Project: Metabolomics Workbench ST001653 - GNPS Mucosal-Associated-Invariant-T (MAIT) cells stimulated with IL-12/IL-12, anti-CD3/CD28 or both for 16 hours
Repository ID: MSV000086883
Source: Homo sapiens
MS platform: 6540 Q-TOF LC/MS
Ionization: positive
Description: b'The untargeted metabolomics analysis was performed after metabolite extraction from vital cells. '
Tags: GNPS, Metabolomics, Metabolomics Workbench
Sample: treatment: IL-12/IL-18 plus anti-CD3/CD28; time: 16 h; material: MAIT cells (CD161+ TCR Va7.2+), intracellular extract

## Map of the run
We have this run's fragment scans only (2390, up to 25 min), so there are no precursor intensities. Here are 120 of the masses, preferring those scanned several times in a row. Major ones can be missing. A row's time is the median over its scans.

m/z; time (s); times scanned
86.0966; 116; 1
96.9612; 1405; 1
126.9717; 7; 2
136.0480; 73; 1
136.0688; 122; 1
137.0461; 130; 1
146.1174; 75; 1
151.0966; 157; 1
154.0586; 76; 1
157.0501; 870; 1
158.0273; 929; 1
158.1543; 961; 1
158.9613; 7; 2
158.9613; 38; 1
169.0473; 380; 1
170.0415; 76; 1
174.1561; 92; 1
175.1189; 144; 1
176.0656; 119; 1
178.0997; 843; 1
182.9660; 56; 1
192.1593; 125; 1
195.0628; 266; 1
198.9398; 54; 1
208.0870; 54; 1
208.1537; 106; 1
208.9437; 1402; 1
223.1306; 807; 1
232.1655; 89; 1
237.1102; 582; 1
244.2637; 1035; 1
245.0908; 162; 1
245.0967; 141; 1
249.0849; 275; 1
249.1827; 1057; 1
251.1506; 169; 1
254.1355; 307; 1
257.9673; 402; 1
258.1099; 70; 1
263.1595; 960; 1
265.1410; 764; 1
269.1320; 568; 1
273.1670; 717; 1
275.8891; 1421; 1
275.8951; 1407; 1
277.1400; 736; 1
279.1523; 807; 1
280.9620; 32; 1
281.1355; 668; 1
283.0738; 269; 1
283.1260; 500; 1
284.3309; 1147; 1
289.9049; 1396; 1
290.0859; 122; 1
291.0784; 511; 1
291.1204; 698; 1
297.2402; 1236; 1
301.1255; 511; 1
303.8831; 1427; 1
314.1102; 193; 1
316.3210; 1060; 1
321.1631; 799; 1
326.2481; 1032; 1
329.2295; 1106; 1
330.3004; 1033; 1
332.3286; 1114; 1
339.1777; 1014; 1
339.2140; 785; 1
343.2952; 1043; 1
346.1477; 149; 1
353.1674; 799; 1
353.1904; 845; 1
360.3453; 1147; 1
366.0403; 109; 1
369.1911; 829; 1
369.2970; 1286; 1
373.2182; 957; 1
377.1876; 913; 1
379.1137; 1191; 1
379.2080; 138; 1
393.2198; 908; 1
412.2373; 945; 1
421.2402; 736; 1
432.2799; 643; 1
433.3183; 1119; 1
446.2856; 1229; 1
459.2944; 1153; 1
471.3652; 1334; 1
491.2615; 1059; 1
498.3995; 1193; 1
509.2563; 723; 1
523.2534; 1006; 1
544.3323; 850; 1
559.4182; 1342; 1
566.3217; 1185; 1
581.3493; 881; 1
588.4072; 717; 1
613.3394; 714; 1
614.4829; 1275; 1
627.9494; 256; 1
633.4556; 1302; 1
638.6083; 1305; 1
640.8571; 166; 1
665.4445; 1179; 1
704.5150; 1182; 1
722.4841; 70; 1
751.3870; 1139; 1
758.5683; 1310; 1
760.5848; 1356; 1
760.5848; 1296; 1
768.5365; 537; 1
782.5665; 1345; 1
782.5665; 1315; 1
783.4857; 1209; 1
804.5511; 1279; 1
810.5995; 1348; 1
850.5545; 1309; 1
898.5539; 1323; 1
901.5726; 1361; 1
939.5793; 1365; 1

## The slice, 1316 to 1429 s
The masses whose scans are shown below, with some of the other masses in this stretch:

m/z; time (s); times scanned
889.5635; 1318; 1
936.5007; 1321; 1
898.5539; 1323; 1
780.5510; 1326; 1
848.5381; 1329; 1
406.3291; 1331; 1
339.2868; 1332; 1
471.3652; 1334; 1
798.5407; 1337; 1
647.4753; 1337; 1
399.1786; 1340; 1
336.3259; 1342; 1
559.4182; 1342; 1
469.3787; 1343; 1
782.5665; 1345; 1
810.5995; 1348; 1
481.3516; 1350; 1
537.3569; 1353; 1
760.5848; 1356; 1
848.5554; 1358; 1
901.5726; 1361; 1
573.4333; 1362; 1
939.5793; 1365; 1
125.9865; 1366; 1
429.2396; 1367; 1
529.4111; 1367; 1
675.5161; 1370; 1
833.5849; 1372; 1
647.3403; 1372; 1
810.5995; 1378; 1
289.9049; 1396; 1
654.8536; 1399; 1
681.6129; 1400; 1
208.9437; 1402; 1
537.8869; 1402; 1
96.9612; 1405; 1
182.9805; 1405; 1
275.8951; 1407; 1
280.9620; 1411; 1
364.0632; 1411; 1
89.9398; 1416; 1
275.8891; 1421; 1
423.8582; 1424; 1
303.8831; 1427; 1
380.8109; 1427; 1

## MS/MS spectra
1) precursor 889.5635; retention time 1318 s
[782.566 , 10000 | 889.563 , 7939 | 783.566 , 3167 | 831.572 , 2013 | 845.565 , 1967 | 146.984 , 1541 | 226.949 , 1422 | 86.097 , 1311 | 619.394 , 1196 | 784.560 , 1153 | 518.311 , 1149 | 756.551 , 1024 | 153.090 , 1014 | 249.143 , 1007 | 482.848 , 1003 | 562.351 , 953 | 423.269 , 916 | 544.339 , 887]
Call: Small ions: 86.097 C5H12N+. No formula scored well. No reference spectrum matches.

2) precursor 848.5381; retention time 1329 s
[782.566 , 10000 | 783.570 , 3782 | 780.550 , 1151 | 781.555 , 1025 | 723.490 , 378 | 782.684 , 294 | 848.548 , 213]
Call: Ion formula probably C45H80NNaO10P+. This ion alone may not settle the call. Much of the strong signal is not assigned to this ion.

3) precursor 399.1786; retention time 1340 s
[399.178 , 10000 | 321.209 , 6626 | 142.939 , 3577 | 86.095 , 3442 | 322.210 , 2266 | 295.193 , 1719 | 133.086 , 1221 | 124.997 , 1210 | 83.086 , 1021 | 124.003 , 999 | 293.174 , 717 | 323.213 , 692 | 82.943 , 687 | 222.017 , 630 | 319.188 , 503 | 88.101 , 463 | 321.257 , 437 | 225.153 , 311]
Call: Small ions: 133.086 C6H13O3+, 83.086 C6H11+. No formula scored well. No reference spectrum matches.

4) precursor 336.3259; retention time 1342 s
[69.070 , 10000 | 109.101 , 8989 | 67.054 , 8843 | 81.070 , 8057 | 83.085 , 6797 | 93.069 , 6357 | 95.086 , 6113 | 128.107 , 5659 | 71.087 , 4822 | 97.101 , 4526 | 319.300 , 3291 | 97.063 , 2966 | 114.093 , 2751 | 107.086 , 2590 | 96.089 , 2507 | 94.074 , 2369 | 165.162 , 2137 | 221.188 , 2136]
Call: Composition C22H42NO+; not identified further.
Assigned peaks:
- m/z 67.054 C5H7+
- m/z 69.070 C5H9+
- m/z 81.070 C6H9+
- m/z 83.085 C6H11+
- m/z 93.069 C7H9+
- m/z 95.086 C7H11+
- m/z 97.101 C7H13+
- m/z 107.086 C8H11+
- m/z 109.101 C8H13+
- m/z 128.107 C7H14NO+
- m/z 319.300 C22H39O+ loss of NH3

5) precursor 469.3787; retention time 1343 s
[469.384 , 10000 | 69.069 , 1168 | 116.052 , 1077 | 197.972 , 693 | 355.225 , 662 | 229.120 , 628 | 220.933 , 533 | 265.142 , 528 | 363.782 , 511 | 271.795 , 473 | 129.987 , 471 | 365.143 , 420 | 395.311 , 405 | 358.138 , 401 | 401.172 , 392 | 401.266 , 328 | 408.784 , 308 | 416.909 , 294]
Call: Small ions: 69.069 C5H9+. No formula scored well. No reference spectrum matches.

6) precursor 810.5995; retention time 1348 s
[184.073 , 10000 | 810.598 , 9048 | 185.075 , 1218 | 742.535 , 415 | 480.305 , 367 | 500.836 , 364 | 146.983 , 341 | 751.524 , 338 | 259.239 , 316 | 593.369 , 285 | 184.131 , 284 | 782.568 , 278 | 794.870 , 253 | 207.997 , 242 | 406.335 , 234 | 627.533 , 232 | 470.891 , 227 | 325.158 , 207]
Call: [M+H]+ of PC 38:4, C46H84NO8P. A better scan would help confirm this.
Assigned peaks:
- m/z 184.073 C5H15NO4P+
- m/z 742.535 C41H77NO8P+ loss of C5H8
- m/z 810.598 C46H85NO8P+ (precursor)

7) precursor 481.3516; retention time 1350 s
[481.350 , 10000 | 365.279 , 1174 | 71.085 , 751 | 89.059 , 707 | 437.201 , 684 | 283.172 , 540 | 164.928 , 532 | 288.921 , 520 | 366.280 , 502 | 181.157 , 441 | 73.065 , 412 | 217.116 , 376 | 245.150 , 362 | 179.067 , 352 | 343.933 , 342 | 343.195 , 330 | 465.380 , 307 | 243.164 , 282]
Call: Small ions: 89.059 C4H9O2+, 73.065 C4H9O+, 71.085 C5H11+. No formula scored well. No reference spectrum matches.

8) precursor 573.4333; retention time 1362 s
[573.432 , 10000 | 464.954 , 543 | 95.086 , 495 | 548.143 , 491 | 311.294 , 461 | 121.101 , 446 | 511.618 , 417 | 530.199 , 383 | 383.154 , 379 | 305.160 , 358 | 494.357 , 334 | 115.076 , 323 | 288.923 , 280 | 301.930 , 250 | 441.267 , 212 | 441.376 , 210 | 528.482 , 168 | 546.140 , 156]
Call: Small ions: 121.101 C9H13+, 115.076 C6H11O2+, 95.086 C7H11+. No formula scored well. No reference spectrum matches.

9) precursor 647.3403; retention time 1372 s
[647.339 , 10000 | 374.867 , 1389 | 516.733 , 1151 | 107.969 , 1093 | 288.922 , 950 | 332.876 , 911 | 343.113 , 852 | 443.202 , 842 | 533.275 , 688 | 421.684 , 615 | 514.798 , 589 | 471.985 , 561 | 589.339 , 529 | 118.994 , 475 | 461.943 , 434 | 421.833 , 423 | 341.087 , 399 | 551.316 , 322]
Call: Ion formula probably C33H52NaO11+.

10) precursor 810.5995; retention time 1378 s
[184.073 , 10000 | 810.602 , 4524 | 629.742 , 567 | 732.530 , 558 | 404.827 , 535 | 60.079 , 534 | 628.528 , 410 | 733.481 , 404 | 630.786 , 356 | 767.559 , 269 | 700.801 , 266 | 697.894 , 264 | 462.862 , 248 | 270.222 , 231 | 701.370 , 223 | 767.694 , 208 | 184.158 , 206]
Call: Level 3: PC 38:4 | C46H84NO8P | [M+H]+.
Assigned peaks:
- m/z 184.073 C5H15NO4P+
- m/z 732.530 C43H75NO6P+
- m/z 810.602 C46H85NO8P+ (precursor)

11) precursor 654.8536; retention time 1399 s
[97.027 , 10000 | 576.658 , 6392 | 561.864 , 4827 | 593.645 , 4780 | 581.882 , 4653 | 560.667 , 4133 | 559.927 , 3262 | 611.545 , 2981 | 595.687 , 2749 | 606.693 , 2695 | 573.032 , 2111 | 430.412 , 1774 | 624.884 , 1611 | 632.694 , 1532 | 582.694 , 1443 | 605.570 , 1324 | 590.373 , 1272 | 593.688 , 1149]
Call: Reads as inorganic or metal-containing ion.

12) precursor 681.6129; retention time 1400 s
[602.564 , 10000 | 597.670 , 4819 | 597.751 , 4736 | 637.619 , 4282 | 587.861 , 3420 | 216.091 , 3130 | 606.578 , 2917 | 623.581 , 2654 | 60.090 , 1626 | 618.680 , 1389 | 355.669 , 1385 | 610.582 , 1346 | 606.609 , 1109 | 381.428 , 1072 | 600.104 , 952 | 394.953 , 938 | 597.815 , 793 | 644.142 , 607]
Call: Reads as inorganic or metal-containing ion.

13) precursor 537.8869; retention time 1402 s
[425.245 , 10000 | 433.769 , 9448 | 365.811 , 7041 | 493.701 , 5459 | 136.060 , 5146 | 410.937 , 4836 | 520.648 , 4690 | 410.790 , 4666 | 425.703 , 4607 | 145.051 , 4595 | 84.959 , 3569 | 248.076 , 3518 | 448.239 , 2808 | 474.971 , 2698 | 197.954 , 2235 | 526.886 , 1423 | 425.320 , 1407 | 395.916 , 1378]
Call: Reads as inorganic or metal-containing ion.

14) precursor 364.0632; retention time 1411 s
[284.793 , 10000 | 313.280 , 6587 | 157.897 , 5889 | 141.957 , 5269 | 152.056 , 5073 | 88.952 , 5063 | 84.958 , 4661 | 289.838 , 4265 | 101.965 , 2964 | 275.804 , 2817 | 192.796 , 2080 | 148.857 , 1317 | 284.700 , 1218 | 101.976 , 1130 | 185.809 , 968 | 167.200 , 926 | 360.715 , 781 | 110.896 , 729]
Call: Reads as inorganic or metal-containing ion.

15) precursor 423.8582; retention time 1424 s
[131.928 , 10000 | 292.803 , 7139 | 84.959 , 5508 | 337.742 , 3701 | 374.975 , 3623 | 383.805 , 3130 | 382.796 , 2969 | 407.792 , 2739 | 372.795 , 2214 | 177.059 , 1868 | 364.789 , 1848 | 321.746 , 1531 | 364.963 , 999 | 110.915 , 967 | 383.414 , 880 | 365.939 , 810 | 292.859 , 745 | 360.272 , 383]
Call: Reads as inorganic or metal-containing ion.

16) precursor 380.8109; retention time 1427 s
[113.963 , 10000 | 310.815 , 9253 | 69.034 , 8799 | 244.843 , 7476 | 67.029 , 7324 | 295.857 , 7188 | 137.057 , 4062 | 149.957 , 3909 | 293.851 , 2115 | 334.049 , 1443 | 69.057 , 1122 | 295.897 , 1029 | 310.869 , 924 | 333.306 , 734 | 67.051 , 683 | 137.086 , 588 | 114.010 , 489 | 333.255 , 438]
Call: Small ions: 69.034 C4H5O+, 67.029 C3H3N2+. No formula scored well. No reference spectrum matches.

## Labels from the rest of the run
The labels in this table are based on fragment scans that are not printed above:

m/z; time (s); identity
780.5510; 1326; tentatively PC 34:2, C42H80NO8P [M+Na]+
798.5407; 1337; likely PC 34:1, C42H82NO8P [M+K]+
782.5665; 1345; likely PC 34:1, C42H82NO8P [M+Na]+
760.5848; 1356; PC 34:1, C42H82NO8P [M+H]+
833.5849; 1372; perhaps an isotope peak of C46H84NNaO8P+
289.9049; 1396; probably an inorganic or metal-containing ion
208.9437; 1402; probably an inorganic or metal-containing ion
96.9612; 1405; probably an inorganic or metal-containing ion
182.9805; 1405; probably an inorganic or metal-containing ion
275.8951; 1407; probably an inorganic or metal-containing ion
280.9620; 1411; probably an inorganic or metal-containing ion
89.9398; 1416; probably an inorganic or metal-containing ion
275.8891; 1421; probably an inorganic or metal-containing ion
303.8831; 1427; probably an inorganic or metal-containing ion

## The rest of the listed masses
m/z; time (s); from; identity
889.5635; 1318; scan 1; not assigned
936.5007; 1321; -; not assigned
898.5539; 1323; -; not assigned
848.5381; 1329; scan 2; tentatively C45H80NNaO10P+ (the spectrum may be mixed)
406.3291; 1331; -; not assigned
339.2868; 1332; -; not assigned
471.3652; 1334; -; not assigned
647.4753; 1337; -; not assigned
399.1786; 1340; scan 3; not assigned
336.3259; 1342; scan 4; C22H42NO+
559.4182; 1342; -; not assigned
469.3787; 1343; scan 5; not assigned
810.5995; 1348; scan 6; likely PC 38:4, C46H84NO8P [M+H]+
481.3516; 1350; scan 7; not assigned
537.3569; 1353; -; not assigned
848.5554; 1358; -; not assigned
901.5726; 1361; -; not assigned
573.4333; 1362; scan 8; not assigned
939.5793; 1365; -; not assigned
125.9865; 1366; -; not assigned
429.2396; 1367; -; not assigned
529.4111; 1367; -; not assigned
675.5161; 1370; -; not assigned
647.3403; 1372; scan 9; tentatively C33H52NaO11+
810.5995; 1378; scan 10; PC 38:4, C46H84NO8P [M+H]+
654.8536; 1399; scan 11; probably an inorganic or metal-containing ion
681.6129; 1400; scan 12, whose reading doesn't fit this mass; not assigned
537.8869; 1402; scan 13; probably an inorganic or metal-containing ion
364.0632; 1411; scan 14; probably an inorganic or metal-containing ion
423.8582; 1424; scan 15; probably an inorganic or metal-containing ion
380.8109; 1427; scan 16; not assigned